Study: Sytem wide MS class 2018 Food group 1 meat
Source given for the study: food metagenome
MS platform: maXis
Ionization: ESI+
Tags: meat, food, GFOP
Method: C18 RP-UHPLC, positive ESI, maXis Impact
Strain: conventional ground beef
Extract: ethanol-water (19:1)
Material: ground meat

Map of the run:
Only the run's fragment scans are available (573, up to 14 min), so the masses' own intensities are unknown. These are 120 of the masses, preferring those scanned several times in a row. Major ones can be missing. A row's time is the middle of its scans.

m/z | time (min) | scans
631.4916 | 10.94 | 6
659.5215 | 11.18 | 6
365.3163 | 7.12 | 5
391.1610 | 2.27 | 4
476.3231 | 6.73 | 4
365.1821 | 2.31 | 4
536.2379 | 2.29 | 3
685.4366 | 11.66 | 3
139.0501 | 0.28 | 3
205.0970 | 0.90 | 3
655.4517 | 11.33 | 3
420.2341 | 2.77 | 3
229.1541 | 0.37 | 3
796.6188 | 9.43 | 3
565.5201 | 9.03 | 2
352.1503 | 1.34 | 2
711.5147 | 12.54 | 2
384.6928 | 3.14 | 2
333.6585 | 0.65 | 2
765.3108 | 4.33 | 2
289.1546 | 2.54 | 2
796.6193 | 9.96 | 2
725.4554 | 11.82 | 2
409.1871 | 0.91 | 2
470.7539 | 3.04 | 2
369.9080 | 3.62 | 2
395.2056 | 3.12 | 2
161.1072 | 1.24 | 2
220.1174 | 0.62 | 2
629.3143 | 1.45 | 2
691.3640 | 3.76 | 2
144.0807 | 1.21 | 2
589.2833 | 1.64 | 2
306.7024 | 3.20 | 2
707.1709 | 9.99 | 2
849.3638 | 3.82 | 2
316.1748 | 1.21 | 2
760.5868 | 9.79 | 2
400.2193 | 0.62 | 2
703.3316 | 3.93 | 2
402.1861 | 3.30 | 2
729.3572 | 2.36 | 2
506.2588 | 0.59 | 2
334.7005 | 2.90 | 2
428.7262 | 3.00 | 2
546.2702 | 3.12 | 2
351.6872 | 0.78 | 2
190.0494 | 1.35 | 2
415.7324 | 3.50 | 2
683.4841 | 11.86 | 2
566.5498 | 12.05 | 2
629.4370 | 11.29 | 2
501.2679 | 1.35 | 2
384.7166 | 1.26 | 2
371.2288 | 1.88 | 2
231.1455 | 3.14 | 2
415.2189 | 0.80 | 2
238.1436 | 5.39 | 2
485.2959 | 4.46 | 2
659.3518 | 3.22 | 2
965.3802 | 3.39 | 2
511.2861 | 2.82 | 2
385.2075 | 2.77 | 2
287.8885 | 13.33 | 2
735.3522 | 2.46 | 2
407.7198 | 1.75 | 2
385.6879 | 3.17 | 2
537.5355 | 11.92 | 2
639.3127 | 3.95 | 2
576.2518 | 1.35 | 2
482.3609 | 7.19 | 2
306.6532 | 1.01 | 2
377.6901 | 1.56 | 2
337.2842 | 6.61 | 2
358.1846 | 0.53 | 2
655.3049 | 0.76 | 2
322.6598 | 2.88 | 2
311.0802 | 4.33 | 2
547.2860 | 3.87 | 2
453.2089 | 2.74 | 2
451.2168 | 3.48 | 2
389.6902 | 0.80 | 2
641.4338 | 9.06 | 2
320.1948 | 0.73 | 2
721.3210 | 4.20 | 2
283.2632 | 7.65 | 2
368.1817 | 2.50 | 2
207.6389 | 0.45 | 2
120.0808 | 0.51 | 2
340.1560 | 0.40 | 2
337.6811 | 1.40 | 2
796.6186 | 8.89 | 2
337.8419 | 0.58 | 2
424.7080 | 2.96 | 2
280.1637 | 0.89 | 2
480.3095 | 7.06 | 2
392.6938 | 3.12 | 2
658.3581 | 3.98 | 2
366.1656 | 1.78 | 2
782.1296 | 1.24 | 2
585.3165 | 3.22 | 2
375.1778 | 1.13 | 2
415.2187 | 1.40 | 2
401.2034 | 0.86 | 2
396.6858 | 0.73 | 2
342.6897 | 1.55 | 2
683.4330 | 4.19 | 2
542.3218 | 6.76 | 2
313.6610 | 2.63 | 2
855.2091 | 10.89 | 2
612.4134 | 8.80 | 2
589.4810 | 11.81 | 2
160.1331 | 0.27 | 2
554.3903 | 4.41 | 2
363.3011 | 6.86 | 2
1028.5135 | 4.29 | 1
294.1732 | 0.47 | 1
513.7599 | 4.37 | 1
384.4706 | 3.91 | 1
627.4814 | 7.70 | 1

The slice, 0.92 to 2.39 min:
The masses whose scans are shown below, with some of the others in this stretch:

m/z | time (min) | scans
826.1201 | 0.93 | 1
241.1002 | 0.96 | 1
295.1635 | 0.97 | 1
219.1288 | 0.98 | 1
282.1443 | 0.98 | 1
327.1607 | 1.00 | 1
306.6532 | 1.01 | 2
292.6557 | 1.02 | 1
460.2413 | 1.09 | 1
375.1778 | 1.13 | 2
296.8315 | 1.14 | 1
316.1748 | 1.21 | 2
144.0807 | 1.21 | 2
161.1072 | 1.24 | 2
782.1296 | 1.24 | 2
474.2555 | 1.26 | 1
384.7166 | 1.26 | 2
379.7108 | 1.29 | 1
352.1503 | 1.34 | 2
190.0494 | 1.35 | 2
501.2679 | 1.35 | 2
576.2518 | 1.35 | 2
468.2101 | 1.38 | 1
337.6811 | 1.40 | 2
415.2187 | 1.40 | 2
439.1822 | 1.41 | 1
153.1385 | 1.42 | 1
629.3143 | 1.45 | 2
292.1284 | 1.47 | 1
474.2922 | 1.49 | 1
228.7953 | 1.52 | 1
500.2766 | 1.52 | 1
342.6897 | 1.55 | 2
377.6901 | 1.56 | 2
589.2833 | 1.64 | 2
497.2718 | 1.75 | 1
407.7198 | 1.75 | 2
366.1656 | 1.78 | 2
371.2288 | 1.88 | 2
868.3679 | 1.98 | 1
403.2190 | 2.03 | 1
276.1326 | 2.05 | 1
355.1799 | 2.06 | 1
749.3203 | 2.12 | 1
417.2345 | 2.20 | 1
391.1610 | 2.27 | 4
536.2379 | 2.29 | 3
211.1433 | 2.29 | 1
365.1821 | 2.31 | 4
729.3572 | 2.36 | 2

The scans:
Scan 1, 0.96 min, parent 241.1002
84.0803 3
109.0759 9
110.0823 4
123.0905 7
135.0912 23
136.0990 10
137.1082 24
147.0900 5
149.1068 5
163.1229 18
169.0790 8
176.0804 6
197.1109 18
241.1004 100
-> Tentative formulas, best first: C11H17N2O2S+, score 0.88. The first would be C11H16N2O2S as [M+H]+. Assuming C11H17N2O2S+: assigned product ions: 197.1109 C10H17N2S+, 169.0790 C8H13N2S+, 163.1229 C10H15N2+, 149.1068 C9H13N2+, 137.1082 C8H13N2+, 135.0912 C8H11N2+, 109.0759 C6H9N2+, 84.0803 C5H10N+. Mass differences fit CO2 to 197.1109.

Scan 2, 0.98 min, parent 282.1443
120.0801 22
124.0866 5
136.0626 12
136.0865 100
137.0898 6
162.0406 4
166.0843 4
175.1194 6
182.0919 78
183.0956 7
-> Tentative formulas, best first: C13H20N3O4+, score 0.47. Mass differences fit C6H10O4 to 136.0865. Low-mass fragments fit 136.0865 C7H10N3+, 120.0801 C8H10N+. Often a marker: 120.0801 (phenylalanine immonium); isomers are possible.

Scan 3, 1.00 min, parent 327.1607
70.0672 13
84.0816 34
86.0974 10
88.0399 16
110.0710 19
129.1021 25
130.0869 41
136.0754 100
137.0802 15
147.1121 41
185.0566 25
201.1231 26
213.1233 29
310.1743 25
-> Low-mass fragments fit 130.0869 C6H12NO2+, 110.0710 C5H8N3+, 88.0399 C3H6NO2+, 84.0816 C5H10N+. Often a marker: 110.0710 (histidine immonium), 84.0816 (lysine or pipecolate immonium); isomers are possible.

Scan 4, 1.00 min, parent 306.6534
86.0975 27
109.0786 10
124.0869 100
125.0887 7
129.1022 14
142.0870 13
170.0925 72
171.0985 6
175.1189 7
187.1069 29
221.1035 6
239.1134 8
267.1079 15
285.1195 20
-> Not annotated.

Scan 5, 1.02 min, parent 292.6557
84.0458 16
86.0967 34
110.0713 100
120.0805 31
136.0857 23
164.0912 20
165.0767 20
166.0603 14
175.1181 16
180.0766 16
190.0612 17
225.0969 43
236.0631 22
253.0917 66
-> Low-mass fragments fit 86.0967 C5H12N+. Often a marker: 86.0967 (leucine or isoleucine immonium); isomers are possible.

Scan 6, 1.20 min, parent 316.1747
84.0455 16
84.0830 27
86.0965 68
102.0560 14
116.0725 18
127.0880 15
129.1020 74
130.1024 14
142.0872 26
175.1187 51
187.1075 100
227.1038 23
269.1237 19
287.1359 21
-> Low-mass fragments fit 86.0965 C5H12N+. Often a marker: 86.0965 (leucine or isoleucine immonium); isomers are possible.

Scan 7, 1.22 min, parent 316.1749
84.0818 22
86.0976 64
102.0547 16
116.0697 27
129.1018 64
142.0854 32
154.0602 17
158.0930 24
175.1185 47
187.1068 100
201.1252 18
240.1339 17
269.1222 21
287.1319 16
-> Low-mass fragments fit 154.0602 C6H8N3O2+, 116.0697 C5H10NO2+, 102.0547 C4H8NO2+.

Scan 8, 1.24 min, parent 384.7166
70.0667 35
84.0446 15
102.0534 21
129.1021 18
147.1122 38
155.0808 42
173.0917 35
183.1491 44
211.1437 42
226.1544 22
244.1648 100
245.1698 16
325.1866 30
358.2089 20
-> Low-mass fragments fit 173.0917 C7H13N2O3+, 147.1122 C6H15N2O2+, 84.0446 C4H6NO+. Often a marker: 84.0446 (glutamate or glutamine fragment); isomers are possible.

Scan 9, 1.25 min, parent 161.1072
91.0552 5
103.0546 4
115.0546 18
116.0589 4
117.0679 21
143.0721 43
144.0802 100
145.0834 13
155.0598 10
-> [M+H]+ of C10H12N2, probably Tryptamine, NCCc1c[nH]c2ccccc12. Likely class: Indoles and derivatives.
Chance of each structure for C10H12N2 [M+H]+:
  Tryptamine, NCCc1c[nH]c2ccccc12 (0.83)
  none of these (0.17)
Annotated peaks:
  m/z 144.0802 C10H10N+ loss of NH3
  m/z 143.0721 C10H9N+•
  m/z 115.0546 C9H7+ loss of CH6N2
  m/z 103.0546 C8H7+ loss of C2H6N2

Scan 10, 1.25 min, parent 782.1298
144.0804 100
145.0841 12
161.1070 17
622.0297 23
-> Low-mass fragments fit 161.1070 C10H13N2+, 144.0804 C10H10N+.

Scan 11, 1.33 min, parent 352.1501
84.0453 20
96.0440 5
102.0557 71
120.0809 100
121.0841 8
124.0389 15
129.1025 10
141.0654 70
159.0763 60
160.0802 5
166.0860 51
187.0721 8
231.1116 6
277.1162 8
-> Tentatively Gly-Glu-Phe, NCC(=O)NC(CCC(=O)O)C(=O)NC(Cc1ccccc1)C(=O)O or a related isomer (C16H21N3O6, [M+H]+). Likely class: Carboxylic acids and derivatives.
Annotated peaks:
  m/z 231.1116 C13H15N2O2+ loss of C3H7NO4
  m/z 187.0721 C7H11N2O4+ loss of C9H11NO2
  m/z 166.0860 C9H12NO2+ loss of C7H10N2O4
  m/z 159.0763 C6H11N2O3+ loss of C10H11NO3
  m/z 141.0654 C6H9N2O2+
  m/z 124.0389 C6H6NO2+
  m/z 120.0809 C8H10N+
  m/z 102.0557 C4H8NO2+
  m/z 96.0440 C5H6NO+
  m/z 84.0453 C4H6NO+

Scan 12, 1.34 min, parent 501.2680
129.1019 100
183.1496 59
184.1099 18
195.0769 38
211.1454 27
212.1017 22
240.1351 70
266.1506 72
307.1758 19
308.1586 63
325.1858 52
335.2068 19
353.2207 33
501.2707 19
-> Ion formula probably C21H37N6O8+. This spectrum alone may not be enough to confirm it.
Annotated peaks:
  m/z 501.2707 C21H37N6O8+ precursor
  m/z 266.1506 C13H20N3O3+
  m/z 240.1351 C11H18N3O3+
  m/z 212.1017 C7H12N6O2+•
  m/z 195.0769 C9H11N2O3+
  m/z 183.1496 C10H19N2O+

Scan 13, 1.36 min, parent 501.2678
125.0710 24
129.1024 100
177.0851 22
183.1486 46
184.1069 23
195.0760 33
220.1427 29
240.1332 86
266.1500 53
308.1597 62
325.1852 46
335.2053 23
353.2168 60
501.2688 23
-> Ion formula probably C21H37N6O8+. This spectrum alone may not be enough to confirm it.
Annotated peaks:
  m/z 501.2688 C21H37N6O8+ precursor
  m/z 308.1597 C15H22N3O4+ loss of C6H15N3O4
  m/z 266.1500 C13H20N3O3+
  m/z 195.0760 C9H11N2O3+
  m/z 184.1069 C6H12N6O+•
  m/z 183.1486 C10H19N2O+
  m/z 125.0710 C6H9N2O+

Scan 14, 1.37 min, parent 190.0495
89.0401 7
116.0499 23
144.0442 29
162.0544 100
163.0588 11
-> [M+H]+ of C10H7NO3, probably Kynurenic acid, O=C(O)c1cc(=O)c2ccccc2[nH]1. Likely class: Quinolines and derivatives.
Chance of each structure for C10H7NO3 [M+H]+:
  Kynurenic acid, O=C(O)c1cc(=O)c2ccccc2[nH]1 (0.79)
  8-hydroxy-2-quinolinecarboxylic acid, O=C(O)c1ccc2cccc(O)c2n1 (0.05)
  none of these (0.16)
Annotated peaks:
  m/z 162.0544 C9H8NO2+ loss of CO
  m/z 144.0442 C9H6NO+ loss of CH2O2
  m/z 116.0499 C8H6N+ loss of C2H2O3

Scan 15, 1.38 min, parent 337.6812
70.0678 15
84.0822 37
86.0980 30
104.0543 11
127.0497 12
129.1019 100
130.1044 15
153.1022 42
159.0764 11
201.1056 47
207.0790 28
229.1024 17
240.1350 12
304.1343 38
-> Low-mass fragments fit 127.0497 C5H7N2O2+.

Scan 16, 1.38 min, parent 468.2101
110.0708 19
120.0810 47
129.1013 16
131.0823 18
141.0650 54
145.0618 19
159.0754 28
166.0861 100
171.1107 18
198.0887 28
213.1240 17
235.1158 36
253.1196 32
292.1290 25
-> Low-mass fragments fit 141.0650 C6H9N2O2+, 120.0810 C8H10N+, 110.0708 C5H8N3+. Often a marker: 120.0810 (phenylalanine immonium), 110.0708 (histidine immonium); isomers are possible.

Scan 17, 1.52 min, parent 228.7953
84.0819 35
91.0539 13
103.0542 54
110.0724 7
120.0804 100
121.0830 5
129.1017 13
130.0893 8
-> Unassigned.

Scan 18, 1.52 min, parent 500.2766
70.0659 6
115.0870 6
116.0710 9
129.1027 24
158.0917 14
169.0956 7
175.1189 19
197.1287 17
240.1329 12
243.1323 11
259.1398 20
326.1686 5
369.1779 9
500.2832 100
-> Low-mass fragments fit 158.0917 C6H12N3O2+, 116.0710 C5H10NO2+, 115.0870 C5H11N2O+, 70.0659 C4H8N+. Often a marker: 70.0659 (proline immonium); isomers are possible.

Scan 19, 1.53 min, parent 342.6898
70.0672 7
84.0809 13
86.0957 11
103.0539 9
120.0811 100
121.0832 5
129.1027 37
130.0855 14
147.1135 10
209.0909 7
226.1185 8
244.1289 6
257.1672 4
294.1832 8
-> Low-mass fragments fit 120.0811 C8H10N+, 103.0539 C8H7+, 86.0957 C5H12N+, 84.0809 C5H10N+. Often a marker: 120.0811 (phenylalanine immonium); isomers are possible.

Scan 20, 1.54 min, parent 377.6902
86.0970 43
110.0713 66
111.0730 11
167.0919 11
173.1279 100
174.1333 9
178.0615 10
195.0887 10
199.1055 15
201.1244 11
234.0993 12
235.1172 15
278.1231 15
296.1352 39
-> Low-mass fragments fit 86.0970 C5H12N+. Often a marker: 86.0970 (leucine or isoleucine immonium); isomers are possible.

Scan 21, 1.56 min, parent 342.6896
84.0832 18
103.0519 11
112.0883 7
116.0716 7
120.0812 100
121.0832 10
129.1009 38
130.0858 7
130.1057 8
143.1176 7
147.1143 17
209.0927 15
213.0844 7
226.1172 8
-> Low-mass fragments fit 120.0812 C8H10N+. Often a marker: 120.0812 (phenylalanine immonium); isomers are possible.

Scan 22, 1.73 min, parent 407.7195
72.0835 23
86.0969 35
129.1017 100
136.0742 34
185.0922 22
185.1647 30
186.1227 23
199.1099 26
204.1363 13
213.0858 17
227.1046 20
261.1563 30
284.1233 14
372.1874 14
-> Low-mass fragments fit 86.0969 C5H12N+. Often a marker: 86.0969 (leucine or isoleucine immonium); isomers are possible.

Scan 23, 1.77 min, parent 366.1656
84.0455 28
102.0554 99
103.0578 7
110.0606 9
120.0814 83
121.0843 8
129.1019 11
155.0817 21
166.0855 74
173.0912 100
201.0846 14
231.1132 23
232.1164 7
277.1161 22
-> Tentatively Glu-Ala-Phe, CC(NC(=O)C(N)CCC(=O)O)C(=O)NC(Cc1ccccc1)C(=O)O or a related isomer (C17H23N3O6, [M+H]+).
Chance of each structure for C17H23N3O6 [M+H]+:
  Glu-Ala-Phe, CC(NC(=O)C(N)CCC(=O)O)C(=O)NC(Cc1ccccc1)C(=O)O (0.19)
  Ala-Glu-Phe, CC(N)C(=O)NC(CCC(=O)O)C(=O)NC(Cc1ccccc1)C(=O)O (0.09)
  none of these (0.72)
Annotated peaks:
  m/z 231.1132 C13H15N2O2+ loss of C4H9NO4
  m/z 173.0912 C7H13N2O3+ loss of C10H11NO3
  m/z 166.0855 C9H12NO2+
  m/z 155.0817 C7H11N2O2+
  m/z 120.0814 C8H10N+
  m/z 110.0606 C6H8NO+
  m/z 102.0554 C4H8NO2+

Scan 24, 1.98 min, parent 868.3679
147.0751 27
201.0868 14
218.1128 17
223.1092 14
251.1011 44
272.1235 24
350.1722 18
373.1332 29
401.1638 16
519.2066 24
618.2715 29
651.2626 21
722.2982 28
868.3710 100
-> No annotation.

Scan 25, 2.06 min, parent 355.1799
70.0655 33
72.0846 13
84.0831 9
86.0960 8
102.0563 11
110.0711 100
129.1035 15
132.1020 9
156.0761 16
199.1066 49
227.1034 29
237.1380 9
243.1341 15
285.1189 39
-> Low-mass fragments fit 156.0761 C6H10N3O2+, 132.1020 C6H14NO2+, 110.0711 C5H8N3+, 86.0960 C5H12N+, 70.0655 C4H8N+. Often a marker: 110.0711 (histidine immonium), 70.0655 (proline immonium); isomers are possible.

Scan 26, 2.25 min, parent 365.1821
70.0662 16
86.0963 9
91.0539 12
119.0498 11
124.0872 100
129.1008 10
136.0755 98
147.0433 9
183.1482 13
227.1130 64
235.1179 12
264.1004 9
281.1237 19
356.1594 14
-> Tentative formulas, best first: C17H25N4O5+, score 0.10. Low-mass fragments fit 91.0539 C7H7+, 86.0963 C5H12N+.

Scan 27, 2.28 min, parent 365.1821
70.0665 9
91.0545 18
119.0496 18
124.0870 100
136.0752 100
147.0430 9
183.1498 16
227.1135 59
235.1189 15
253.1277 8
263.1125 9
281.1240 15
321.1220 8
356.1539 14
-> Tentative formulas, best first: C17H25N4O5+, score 0.10. Low-mass fragments fit 91.0545 C7H7+. Often a marker: 91.0545 (benzyl or tropylium); isomers are possible.

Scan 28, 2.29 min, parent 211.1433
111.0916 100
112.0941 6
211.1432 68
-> Likely formula C11H18N2O2 ([M+H]+, ion C11H19N2O2+).
Annotated peaks:
  m/z 211.1432 C11H19N2O2+ precursor
  m/z 111.0916 C6H11N2+ loss of C5H8O2

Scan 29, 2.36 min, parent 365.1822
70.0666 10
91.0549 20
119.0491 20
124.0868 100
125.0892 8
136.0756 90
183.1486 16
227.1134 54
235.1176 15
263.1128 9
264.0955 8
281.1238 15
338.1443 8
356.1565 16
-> Tentative formulas, best first: C17H25N4O5+, score 0.09. Low-mass fragments fit 124.0868 C6H10N3+, 91.0549 C7H7+. Often a marker: 91.0549 (benzyl or tropylium); isomers are possible.

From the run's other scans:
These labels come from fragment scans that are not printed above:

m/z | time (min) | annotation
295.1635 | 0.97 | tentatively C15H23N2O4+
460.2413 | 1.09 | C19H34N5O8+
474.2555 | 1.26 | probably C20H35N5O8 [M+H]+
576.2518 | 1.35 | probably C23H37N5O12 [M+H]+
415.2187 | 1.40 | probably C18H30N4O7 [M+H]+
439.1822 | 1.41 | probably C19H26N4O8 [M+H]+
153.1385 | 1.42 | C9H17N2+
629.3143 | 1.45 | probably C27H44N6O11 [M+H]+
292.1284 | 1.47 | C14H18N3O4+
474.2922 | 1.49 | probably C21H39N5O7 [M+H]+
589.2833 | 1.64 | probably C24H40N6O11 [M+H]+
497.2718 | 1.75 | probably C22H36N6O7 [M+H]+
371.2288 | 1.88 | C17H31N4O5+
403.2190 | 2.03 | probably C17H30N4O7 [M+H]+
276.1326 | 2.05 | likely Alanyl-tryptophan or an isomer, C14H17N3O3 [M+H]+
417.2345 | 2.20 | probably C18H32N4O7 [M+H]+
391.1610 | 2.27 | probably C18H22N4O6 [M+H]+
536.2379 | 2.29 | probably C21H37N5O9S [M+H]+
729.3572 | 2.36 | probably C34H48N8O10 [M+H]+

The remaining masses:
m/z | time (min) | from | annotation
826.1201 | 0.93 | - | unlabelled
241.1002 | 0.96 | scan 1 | unlabelled
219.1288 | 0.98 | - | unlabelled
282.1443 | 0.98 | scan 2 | unlabelled
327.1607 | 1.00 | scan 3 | unlabelled
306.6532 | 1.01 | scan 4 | unlabelled
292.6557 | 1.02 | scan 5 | unlabelled
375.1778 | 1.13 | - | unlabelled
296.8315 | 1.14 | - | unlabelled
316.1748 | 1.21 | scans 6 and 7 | unlabelled
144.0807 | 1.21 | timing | probably [M+H-NH3]+ of the molecule that gives 161.1072 (likely Tryptamine)
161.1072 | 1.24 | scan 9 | likely Tryptamine, C10H12N2 [M+H]+
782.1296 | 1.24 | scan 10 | unlabelled
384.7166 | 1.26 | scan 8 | unlabelled
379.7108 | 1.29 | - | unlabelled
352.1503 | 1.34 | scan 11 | tentatively Gly-Glu-Phe or an isomer, C16H21N3O6 [M+H]+
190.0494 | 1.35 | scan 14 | likely Kynurenic acid, C10H7NO3 [M+H]+
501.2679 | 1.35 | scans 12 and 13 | tentatively C21H37N6O8+
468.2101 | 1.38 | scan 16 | unlabelled
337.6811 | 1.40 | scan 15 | unlabelled
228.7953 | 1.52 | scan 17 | unlabelled
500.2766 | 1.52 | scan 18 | unlabelled
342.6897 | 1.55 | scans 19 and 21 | unlabelled
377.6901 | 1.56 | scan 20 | unlabelled
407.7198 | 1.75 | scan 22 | unlabelled
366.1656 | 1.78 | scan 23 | tentatively Glu-Ala-Phe or an isomer, C17H23N3O6 [M+H]+
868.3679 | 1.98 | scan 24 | unlabelled
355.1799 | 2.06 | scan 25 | unlabelled
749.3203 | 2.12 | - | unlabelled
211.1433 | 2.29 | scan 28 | probably C11H18N2O2 [M+H]+
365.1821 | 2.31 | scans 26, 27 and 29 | unlabelled

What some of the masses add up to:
- At 1.24 min, 2 masses probably come from one molecule, likely Tryptamine (C10H12N2): 161.1072 [M+H]+ and 144.0807 [M+H-NH3]+.